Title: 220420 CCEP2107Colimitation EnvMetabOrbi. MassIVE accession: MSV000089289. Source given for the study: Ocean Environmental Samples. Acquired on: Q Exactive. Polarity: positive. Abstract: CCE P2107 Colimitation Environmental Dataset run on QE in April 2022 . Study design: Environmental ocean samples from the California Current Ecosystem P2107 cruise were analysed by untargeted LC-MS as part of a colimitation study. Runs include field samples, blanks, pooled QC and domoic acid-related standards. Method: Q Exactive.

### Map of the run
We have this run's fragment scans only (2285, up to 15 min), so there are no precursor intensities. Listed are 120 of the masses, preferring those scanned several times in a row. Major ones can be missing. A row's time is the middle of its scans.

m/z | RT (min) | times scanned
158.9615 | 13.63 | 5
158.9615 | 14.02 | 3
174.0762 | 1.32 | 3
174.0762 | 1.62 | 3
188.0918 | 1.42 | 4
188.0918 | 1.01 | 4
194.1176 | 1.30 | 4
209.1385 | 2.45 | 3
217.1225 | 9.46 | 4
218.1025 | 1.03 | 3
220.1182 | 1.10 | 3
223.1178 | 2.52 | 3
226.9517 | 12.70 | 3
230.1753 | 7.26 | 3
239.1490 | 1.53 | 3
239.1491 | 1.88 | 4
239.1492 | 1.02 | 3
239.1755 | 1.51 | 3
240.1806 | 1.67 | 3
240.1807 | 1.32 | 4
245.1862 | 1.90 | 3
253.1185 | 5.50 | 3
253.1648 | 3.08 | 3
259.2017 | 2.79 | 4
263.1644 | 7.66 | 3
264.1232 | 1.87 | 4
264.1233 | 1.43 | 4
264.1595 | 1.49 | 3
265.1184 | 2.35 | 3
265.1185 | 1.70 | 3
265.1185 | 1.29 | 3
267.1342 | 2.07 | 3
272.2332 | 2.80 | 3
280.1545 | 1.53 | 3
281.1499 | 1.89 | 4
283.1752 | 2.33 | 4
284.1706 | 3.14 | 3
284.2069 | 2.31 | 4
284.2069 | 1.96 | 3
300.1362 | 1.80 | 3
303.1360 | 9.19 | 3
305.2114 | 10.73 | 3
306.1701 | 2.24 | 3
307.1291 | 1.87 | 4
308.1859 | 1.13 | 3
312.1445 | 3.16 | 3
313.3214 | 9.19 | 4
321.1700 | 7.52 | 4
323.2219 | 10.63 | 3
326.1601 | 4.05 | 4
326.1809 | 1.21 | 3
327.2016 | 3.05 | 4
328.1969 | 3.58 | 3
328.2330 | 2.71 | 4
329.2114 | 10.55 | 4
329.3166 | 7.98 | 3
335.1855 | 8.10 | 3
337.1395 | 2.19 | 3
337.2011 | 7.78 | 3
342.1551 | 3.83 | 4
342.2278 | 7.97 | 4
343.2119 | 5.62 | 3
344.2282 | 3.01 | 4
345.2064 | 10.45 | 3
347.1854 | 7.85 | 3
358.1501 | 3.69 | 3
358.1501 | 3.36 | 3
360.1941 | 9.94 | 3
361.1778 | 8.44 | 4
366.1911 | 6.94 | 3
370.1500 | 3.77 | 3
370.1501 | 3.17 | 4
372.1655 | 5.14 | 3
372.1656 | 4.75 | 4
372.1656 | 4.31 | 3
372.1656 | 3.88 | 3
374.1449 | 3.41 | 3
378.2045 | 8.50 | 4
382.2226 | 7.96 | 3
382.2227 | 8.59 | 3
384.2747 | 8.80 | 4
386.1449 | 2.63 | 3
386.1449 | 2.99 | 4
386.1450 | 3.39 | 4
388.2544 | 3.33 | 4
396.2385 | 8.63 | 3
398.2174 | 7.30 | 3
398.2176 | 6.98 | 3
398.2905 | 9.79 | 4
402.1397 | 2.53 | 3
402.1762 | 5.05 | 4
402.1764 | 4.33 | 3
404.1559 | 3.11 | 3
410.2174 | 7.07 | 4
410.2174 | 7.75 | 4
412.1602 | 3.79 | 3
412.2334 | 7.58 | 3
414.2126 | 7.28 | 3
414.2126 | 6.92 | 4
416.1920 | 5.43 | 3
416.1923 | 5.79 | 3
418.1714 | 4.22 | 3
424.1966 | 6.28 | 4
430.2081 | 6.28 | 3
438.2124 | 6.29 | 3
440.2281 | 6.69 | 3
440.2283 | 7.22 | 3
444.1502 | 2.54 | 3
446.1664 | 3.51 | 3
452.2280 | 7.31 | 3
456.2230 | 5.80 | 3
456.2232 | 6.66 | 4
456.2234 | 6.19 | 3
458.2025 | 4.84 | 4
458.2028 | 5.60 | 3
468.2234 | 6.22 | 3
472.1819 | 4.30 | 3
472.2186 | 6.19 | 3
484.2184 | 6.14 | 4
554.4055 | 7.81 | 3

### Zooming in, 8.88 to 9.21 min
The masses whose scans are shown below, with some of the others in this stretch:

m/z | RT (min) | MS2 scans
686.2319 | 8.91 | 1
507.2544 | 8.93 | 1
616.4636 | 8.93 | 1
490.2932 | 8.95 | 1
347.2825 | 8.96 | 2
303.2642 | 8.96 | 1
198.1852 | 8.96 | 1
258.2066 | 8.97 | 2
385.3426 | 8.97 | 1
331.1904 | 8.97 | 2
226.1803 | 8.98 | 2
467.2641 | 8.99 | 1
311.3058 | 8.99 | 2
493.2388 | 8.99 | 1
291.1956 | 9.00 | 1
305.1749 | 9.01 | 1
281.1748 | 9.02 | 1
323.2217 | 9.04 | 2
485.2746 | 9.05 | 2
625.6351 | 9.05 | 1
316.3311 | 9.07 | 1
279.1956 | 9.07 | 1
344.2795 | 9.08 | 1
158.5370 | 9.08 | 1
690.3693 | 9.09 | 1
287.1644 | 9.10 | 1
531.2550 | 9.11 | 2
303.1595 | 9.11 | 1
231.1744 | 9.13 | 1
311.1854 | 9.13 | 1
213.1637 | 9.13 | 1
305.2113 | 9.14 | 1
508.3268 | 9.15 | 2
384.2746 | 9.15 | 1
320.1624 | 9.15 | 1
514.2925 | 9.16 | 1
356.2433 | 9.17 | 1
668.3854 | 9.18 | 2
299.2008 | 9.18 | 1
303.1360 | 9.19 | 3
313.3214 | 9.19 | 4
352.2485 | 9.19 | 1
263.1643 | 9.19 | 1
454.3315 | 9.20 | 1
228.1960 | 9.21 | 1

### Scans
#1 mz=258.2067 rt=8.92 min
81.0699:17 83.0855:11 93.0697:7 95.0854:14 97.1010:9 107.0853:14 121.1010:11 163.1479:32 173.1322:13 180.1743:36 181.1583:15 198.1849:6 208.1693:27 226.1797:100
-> Likely formula C14H27NO3 ([M+H]+, ion C14H28NO3+). (p = 0.99). Likely class: Fatty Acyls.
Assigned peaks:
  226.1797 C13H24NO2+ loss of CH4O
  208.1693 C13H22NO+
  198.1849 C12H24NO+ loss of C2H4O2
  181.1583 C12H21O+ loss of C2H7NO2
  180.1743 C12H22N+ loss of C2H6O3
  173.1322 C13H17+
  163.1479 C12H19+
  121.1010 C9H13+
  107.0853 C8H11+
  97.1010 C7H13+ loss of C7H15NO3
  95.0854 C7H11+ loss of C7H17NO3
  93.0697 C7H9+
  83.0855 C6H11+ loss of C8H17NO3
  81.0699 C6H9+ loss of C8H19NO3
Ranked candidates for C14H27NO3 [M+H]+:
  9% COC(=O)CCCCCCCCCCCC(N)=O (in silico)
  3% 14-amino-14-oxotetradecanoic acid, NC(=O)CCCCCCCCCCCCC(=O)O (in silico)
  88% something else

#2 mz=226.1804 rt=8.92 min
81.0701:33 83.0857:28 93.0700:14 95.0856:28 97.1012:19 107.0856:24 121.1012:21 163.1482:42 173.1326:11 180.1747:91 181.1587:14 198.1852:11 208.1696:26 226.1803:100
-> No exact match. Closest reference: Brassylic acid, O=C(O)CCCCCCCCCCCC(=O)O ([M+H-H2O]+ 227.1642), shifted by -0.9840 (+HN -O). Ion formula C13H24NO2+. Probably O replaced by NH (such as acid to amide); the site is not known. The scaffold is a hypothesis.
Assigned peaks:
  226.1803 C13H24NO2+ precursor
  208.1696 C13H22NO+ loss of H2O
  181.1587 C12H21O+ loss of CH3NO
  180.1747 C12H22N+ loss of CH2O2
  173.1326 C13H17+ loss of 2 H2O + NH3
  163.1482 C12H19+ loss of CH5NO2
  121.1012 C9H13+ loss of C4H11NO2
  107.0856 C8H11+ loss of C5H13NO2
  97.1012 C7H13+ loss of C6H11NO2
  95.0856 C7H11+ loss of C6H13NO2
  93.0700 C7H9+ loss of C6H15NO2
  83.0857 C6H11+ loss of C7H13NO2
  81.0701 C6H9+ loss of C7H15NO2

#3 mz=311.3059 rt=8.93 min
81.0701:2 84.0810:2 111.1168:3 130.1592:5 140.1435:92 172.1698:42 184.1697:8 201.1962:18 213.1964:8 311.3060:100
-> Likely formula C19H38N2O ([M+H]+, ion C19H39N2O+). (p = 0.93).
Assigned peaks:
  311.3060 C19H39N2O+ precursor
  213.1964 C12H25N2O+ loss of C7H14
  201.1962 C11H25N2O+ loss of C8H14
  184.1697 C11H22NO+ loss of C8H17N
  172.1698 C10H22NO+ loss of C9H17N
  140.1435 C9H18N+ loss of C10H21NO
  130.1592 C8H20N+ loss of C11H19NO

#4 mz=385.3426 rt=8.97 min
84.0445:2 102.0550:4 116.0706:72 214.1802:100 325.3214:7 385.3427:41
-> Likely formula C22H44N2O3 ([M+H]+, ion C22H45N2O3+). (p = 0.99). Likely class: Organonitrogen compounds.
Assigned peaks:
  385.3427 C22H45N2O3+ precursor
  325.3214 C20H41N2O+ loss of C2H4O2
  214.1802 C12H24NO2+ loss of C10H21NO
  116.0706 C5H10NO2+

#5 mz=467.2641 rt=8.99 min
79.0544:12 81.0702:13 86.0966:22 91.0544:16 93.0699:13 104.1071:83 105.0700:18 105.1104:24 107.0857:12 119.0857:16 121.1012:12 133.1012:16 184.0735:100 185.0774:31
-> Small ions: 121.1012 C9H13+, 119.0857 C9H11+, 107.0857 C8H11+, 105.0700 C8H9+, 104.1071 C5H14NO+, 93.0699 C7H9+, 91.0544 C7H7+, 86.0966 C5H12N+, 81.0702 C6H9+, 79.0544 C6H7+. Possible markers: 104.1071 (choline), 91.0544 (benzyl or tropylium). No formula scored well. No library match.

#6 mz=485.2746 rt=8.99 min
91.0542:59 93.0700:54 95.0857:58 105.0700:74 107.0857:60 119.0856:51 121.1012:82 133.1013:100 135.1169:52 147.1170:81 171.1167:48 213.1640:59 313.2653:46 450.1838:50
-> Tentatively the lipid MGMG 16:4 (C25H40O9, [M+H]+). (p = 0.58).
Assigned peaks:
  213.1640 C16H21+
  171.1167 C13H15+
  147.1170 C11H15+
  135.1169 C10H15+
  121.1012 C9H13+
  119.0856 C9H11+
  107.0857 C8H11+
  105.0700 C8H9+
  95.0857 C7H11+
  93.0700 C7H9+
  91.0542 C7H7+

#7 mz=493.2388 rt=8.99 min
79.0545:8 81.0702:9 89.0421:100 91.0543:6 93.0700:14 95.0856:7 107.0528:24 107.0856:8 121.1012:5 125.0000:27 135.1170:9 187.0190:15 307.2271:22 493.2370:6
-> Small ions: 135.1170 C10H15+, 121.1012 C9H13+, 107.0856 C8H11+, 95.0856 C7H11+, 93.0700 C7H9+, 91.0543 C7H7+, 81.0702 C6H9+, 79.0545 C6H7+. No formula scored well. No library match.

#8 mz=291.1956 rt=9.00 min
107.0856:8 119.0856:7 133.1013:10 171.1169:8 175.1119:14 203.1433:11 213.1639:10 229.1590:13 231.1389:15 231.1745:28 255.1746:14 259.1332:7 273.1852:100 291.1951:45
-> Likely formula C18H26O3 ([M+H]+, ion C18H27O3+). (p = 0.97).
Assigned peaks:
  291.1951 C18H27O3+ precursor
  273.1852 C18H25O2+ loss of H2O
  255.1746 C18H23O+ loss of 2 H2O
  231.1745 C16H23O+ loss of C2H4O2
  231.1389 C15H19O2+ loss of C3H8O
  229.1590 C16H21O+ loss of C2H6O2
  213.1639 C16H21+ loss of C2H6O3
  203.1433 C14H19O+ loss of C4H8O2
  175.1119 C12H15O+ loss of C6H12O2
  171.1169 C13H15+ loss of C5H12O3
  119.0856 C9H11+ loss of C9H16O3
  107.0856 C8H11+ loss of C10H16O3

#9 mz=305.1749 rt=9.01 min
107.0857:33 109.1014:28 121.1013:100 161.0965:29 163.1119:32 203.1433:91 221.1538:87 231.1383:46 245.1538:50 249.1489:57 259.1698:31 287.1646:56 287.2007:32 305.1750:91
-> [M+H]+ of C18H24O4; a weak lead is C=C1CCC(C2CC(=O)OC2=O)C(=O)CCC2C1CC2(C)C or something close to it. (p = 0.52).
Assigned peaks:
  305.1750 C18H25O4+ precursor
  287.1646 C18H23O3+ loss of H2O
  259.1698 C17H23O2+ loss of CH2O2
  249.1489 C15H21O3+ loss of C3H4O
  245.1538 C16H21O2+ loss of C2H4O2
  231.1383 C15H19O2+ loss of C3H6O2
  221.1538 C14H21O2+ loss of C4H4O2
  203.1433 C14H19O+ loss of C4H6O3
  163.1119 C11H15O+ loss of C7H10O3
  161.0965 C11H13O+ loss of C7H12O3
  121.1013 C9H13+ loss of C9H12O4
  109.1014 C8H13+ loss of C10H12O4
  107.0857 C8H11+ loss of C10H14O4
Ranked candidates for C18H24O4 [M+H]+:
  11% C=C1CCC(C2CC(=O)OC2=O)C(=O)CCC2C1CC2(C)C
  89% something else

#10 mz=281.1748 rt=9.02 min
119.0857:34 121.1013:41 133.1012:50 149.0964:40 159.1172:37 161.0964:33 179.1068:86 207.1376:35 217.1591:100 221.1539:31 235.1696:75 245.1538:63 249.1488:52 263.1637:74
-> Likely formula C16H24O4 ([M+H]+, ion C16H25O4+). (p = 0.85).
Assigned peaks:
  263.1637 C16H23O3+ loss of H2O
  249.1488 C15H21O3+ loss of CH4O
  245.1538 C16H21O2+ loss of 2 H2O
  235.1696 C15H23O2+ loss of CH2O2
  221.1539 C14H21O2+ loss of C2H4O2
  217.1591 C15H21O+ loss of CH2O2 + H2O
  207.1376 C13H19O2+ loss of C3H6O2
  179.1068 C11H15O2+ loss of C5H10O2
  161.0964 C11H13O+ loss of C5H12O3
  159.1172 C12H15+ loss of C4H10O4
  149.0964 C10H13O+ loss of C6H12O3
  121.1013 C9H13+ loss of C7H12O4
  119.0857 C9H11+ loss of C7H14O4

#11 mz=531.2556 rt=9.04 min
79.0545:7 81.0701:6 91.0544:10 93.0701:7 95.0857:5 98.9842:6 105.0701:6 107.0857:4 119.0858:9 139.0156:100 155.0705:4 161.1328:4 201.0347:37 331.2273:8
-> Small ions: 119.0858 C9H11+, 105.0701 C8H9+, 95.0857 C7H11+, 93.0701 C7H9+, 91.0544 C7H7+, 81.0701 C6H9+, 79.0545 C6H7+. No formula scored well. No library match.

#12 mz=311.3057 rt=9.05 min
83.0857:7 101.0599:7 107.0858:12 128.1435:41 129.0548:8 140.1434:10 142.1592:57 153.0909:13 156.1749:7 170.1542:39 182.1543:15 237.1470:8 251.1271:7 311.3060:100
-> Likely formula C19H38N2O ([M+H]+, ion C19H39N2O+). This scan alone may not settle the call. (p = 0.86).
Assigned peaks:
  311.3060 C19H39N2O+ precursor
  182.1543 C11H20NO+ loss of C8H19N
  170.1542 C10H20NO+ loss of C9H19N
  156.1749 C10H22N+ loss of C9H17NO
  142.1592 C9H20N+ loss of C10H19NO
  140.1434 C9H18N+ loss of C10H21NO
  128.1435 C8H18N+ loss of C11H21NO
  107.0858 C8H11+
  83.0857 C6H11+

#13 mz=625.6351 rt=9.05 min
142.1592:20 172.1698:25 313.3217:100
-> Tentative composition C38H81N4O2+. (p = 0.69).
Assigned peaks:
  313.3217 C19H41N2O+
  172.1698 C10H22NO+
  142.1592 C9H20N+

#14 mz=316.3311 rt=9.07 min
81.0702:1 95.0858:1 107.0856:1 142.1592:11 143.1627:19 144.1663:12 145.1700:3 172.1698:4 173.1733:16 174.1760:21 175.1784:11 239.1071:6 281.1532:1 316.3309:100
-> Small ions: 172.1698 C10H22NO+, 142.1592 C9H20N+, 107.0856 C8H11+, 95.0858 C7H11+, 81.0702 C6H9+. No formula scored well. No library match.

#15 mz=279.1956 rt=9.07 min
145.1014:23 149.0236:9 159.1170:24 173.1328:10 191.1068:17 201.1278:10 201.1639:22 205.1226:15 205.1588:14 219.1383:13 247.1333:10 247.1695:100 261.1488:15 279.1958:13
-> Composition C17H27O3+; not identified further. (p = 1.00).
Assigned peaks:
  279.1958 C17H27O3+ precursor
  247.1695 C16H23O2+ loss of CH4O
  219.1383 C14H19O2+ loss of C3H8O
  205.1588 C14H21O+ loss of C3H6O2
  205.1226 C13H17O2+ loss of C4H10O
  201.1639 C15H21+ loss of C2H6O3
  201.1278 C14H17O+
  191.1068 C12H15O2+ loss of C5H12O
  173.1328 C13H17+ loss of C4H10O3
  159.1170 C12H15+ loss of C5H12O3
  145.1014 C11H13+ loss of C6H14O3

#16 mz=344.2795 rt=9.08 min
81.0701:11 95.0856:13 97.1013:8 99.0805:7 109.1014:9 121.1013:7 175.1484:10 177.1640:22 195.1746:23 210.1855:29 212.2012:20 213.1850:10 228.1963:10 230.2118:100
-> Composition C19H38NO4+; not identified further. (p = 0.96).
Assigned peaks:
  230.2118 C13H28NO2+ loss of C6H10O2
  228.1963 C13H26NO2+ loss of C6H12O2
  213.1850 C13H25O2+ loss of C6H13NO2
  212.2012 C13H26NO+ loss of C6H12O3
  210.1855 C13H24NO+ loss of C6H14O3
  195.1746 C13H23O+ loss of C6H15NO3
  177.1640 C13H21+
  175.1484 C13H19+
  121.1013 C9H13+
  109.1014 C8H13+
  99.0805 C6H11O+
  97.1013 C7H13+
  95.0856 C7H11+
  81.0701 C6H9+

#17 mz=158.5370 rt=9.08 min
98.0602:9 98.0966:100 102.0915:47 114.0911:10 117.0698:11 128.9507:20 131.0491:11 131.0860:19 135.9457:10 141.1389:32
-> No formula scored well. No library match.

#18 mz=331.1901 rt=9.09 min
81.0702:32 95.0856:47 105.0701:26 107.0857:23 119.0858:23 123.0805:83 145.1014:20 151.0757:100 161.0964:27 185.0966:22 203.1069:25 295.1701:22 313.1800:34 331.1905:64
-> Composition C20H27O4+; not identified further. (p = 1.00).
Assigned peaks:
  331.1905 C20H27O4+ precursor
  313.1800 C20H25O3+ loss of H2O
  295.1701 C20H23O2+ loss of 2 H2O
  203.1069 C13H15O2+ loss of C7H12O2
  185.0966 C13H13O+ loss of C7H14O3
  161.0964 C11H13O+ loss of C9H14O3
  151.0757 C9H11O2+ loss of C11H16O2
  145.1014 C11H13+ loss of C9H14O4
  123.0805 C8H11O+
  119.0858 C9H11+
  107.0857 C8H11+
  105.0701 C8H9+
  95.0856 C7H11+
  81.0702 C6H9+

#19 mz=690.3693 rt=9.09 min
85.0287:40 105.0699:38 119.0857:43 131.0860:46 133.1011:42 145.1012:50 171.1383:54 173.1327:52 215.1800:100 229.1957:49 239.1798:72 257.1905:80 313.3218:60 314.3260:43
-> Composition C33H56NO14+; not identified further. (p = 0.99). Likely class: Glycerolipids.
Assigned peaks:
  257.1905 C18H25O+
  239.1798 C18H23+
  229.1957 C17H25+
  215.1800 C16H23+
  173.1327 C13H17+
  171.1383 C10H19O2+
  145.1012 C11H13+
  131.0860 C10H11+
  119.0857 C9H11+
  105.0699 C8H9+
  85.0287 C4H5O2+

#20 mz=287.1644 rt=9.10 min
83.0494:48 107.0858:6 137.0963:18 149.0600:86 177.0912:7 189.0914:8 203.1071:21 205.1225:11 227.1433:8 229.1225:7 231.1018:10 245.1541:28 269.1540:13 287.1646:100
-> Composition C18H23O3+; not identified further. (p = 1.00).
Assigned peaks:
  287.1646 C18H23O3+ precursor
  269.1540 C18H21O2+ loss of H2O
  245.1541 C16H21O2+ loss of C2H2O
  231.1018 C14H15O3+ loss of C4H8
  229.1225 C15H17O2+ loss of C3H6O
  227.1433 C16H19O+ loss of C2H4O2
  205.1225 C13H17O2+ loss of C5H6O
  203.1071 C13H15O2+ loss of C5H8O
  189.0914 C12H13O2+ loss of C6H10O
  177.0912 C11H13O2+ loss of C7H10O
  149.0600 C9H9O2+ loss of C9H14O
  137.0963 C9H13O+ loss of C9H10O2
  107.0858 C8H11+ loss of C10H12O3
  83.0494 C5H7O+

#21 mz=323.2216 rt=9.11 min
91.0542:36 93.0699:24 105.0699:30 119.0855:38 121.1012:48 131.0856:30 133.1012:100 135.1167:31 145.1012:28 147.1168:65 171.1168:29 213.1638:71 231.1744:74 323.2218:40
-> Composition C19H31O4+; not identified further. (p = 1.00).
Assigned peaks:
  323.2218 C19H31O4+ precursor
  231.1744 C16H23O+ loss of C3H8O3
  213.1638 C16H21+
  171.1168 C13H15+
  147.1168 C11H15+ loss of C8H16O4
  145.1012 C11H13+ loss of C8H18O4
  135.1167 C10H15+ loss of C9H16O4
  131.0856 C10H11+ loss of C9H20O4
  121.1012 C9H13+
  119.0855 C9H11+
  105.0699 C8H9+
  93.0699 C7H9+
  91.0542 C7H7+

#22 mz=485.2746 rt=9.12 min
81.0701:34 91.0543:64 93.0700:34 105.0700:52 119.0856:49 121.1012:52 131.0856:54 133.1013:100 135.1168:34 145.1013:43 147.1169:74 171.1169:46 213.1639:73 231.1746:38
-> Tentatively the lipid MGMG 16:4 (C25H40O9, [M+H]+). (p = 0.60).
Assigned peaks:
  231.1746 C16H23O+
  213.1639 C16H21+
  171.1169 C13H15+
  147.1169 C11H15+
  145.1013 C11H13+
  135.1168 C10H15+
  131.0856 C10H11+
  121.1012 C9H13+
  119.0856 C9H11+
  105.0700 C8H9+
  93.0700 C7H9+
  91.0543 C7H7+
  81.0701 C6H9+

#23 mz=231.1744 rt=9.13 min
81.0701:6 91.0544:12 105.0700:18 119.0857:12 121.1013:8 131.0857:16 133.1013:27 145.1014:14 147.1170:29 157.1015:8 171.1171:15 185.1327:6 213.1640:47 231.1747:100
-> Composition C16H23O+; not identified further. (p = 1.00).
Assigned peaks:
  231.1747 C16H23O+ precursor
  213.1640 C16H21+ loss of H2O
  185.1327 C14H17+ loss of C2H6O
  171.1171 C13H15+ loss of C3H8O
  157.1015 C12H13+ loss of C4H10O
  147.1170 C11H15+ loss of C5H8O
  145.1014 C11H13+ loss of C5H10O
  131.0857 C10H11+ loss of C6H12O
  121.1013 C9H13+ loss of C7H10O
  119.0857 C9H11+ loss of C7H12O
  105.0700 C8H9+ loss of C8H14O
  91.0544 C7H7+ loss of C9H16O
  81.0701 C6H9+ loss of C10H14O

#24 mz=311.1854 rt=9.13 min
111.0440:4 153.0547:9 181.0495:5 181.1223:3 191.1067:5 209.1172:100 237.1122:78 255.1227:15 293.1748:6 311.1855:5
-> Tentative composition C17H27O5+. (p = 0.83).
Assigned peaks:
  311.1855 C17H27O5+ precursor
  293.1748 C17H25O4+ loss of H2O
  255.1227 C13H19O5+ loss of C4H8
  237.1122 C13H17O4+ loss of C4H10O
  209.1172 C12H17O3+ loss of C5H10O2
  191.1067 C12H15O2+ loss of C5H12O3
  181.0495 C9H9O4+ loss of C8H18O
  153.0547 C8H9O3+ loss of C9H18O2
  111.0440 C6H7O2+

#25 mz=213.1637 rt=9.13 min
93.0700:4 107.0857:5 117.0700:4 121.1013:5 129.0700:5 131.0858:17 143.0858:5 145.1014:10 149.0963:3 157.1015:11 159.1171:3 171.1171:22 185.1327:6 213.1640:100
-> Composition C16H21+; not identified further. (p = 1.00).
Assigned peaks:
  213.1640 C16H21+ precursor
  185.1327 C14H17+ loss of C2H4
  171.1171 C13H15+ loss of C3H6
  159.1171 C12H15+ loss of C4H6
  157.1015 C12H13+ loss of C4H8
  145.1014 C11H13+ loss of C5H8
  143.0858 C11H11+ loss of C5H10
  131.0858 C10H11+ loss of C6H10
  129.0700 C10H9+ loss of C6H12
  121.1013 C9H13+ loss of C7H8
  117.0700 C9H9+ loss of C7H12
  107.0857 C8H11+ loss of C8H10
  93.0700 C7H9+ loss of C9H12

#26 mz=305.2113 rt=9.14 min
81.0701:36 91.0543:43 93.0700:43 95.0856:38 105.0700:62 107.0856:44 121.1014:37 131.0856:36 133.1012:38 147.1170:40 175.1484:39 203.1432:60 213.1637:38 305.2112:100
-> Tentatively the lipid MG 16:4 (C19H30O4, [M+H-H2O]+). (p = 0.58).
Assigned peaks:
  305.2112 C19H29O3+ precursor
  213.1637 C16H21+ loss of C3H8O3
  203.1432 C14H19O+ loss of C5H10O2
  175.1484 C13H19+ loss of C6H10O3
  147.1170 C11H15+ loss of C8H14O3
  131.0856 C10H11+ loss of C9H18O3
  121.1014 C9H13+ loss of C10H16O3
  107.0856 C8H11+ loss of C11H18O3
  105.0700 C8H9+
  95.0856 C7H11+
  93.0700 C7H9+
  91.0543 C7H7+
  81.0701 C6H9+

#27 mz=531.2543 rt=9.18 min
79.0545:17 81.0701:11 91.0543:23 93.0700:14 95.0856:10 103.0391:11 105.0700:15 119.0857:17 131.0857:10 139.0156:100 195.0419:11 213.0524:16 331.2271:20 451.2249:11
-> Small ions: 131.0857 C10H11+, 119.0857 C9H11+, 105.0700 C8H9+, 103.0391 C4H7O3+, 95.0856 C7H11+, 93.0700 C7H9+, 91.0543 C7H7+, 81.0701 C6H9+, 79.0545 C6H7+. Possible markers: 91.0543 (benzyl or tropylium). Candidate ion formulas, none certain: C26H44O7PS+, score 0.10. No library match.

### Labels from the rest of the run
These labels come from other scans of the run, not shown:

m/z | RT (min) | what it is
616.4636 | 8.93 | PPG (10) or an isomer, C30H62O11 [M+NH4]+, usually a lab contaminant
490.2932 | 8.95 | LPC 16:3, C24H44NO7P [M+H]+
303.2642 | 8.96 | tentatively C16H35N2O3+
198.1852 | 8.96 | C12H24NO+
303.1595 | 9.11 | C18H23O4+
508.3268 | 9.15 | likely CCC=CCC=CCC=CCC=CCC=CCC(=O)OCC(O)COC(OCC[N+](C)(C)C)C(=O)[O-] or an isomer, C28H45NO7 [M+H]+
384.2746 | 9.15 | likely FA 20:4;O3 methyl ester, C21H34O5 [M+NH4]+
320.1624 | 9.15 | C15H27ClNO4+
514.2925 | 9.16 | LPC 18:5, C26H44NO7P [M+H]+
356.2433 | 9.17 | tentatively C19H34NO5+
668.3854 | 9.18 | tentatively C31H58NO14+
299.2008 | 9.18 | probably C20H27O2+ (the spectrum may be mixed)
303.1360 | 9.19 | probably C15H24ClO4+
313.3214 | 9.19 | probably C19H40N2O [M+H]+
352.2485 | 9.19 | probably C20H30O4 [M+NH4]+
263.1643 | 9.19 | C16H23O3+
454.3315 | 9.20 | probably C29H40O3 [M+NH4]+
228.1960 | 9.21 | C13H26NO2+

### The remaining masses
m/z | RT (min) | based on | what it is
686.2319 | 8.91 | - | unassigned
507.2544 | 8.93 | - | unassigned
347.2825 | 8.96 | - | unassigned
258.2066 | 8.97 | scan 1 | probably C14H27NO3 [M+H]+
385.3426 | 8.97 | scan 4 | probably C22H44N2O3 [M+H]+
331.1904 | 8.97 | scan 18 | C20H27O4+
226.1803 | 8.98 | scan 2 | C13H24NO2+
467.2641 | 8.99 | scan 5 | unassigned
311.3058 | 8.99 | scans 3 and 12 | probably C19H38N2O [M+H]+
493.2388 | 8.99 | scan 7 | unassigned
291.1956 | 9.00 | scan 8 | probably C18H26O3 [M+H]+
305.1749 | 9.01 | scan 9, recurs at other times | tentatively C=C1CCC(C2CC(=O)OC2=O)C(=O)CCC2C1CC2(C)C or an isomer, C18H24O4 [M+H]+ (perhaps background, or a peak's tail)
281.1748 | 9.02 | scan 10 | probably C16H24O4 [M+H]+
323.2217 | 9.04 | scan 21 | C19H31O4+
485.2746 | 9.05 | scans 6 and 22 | tentatively MGMG 16:4, C25H40O9 [M+H]+
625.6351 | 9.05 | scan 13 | tentatively C38H81N4O2+
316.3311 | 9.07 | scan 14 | unassigned
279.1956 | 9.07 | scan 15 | C17H27O3+
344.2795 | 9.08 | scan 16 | C19H38NO4+
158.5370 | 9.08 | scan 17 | unassigned
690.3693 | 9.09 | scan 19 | C33H56NO14+
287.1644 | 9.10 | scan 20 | C18H23O3+
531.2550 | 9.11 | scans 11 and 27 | unassigned
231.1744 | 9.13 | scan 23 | C16H23O+
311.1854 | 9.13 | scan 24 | tentatively C17H27O5+
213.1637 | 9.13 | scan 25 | C16H21+
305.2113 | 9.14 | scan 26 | tentatively MG 16:4, C19H30O4 [M+H-H2O]+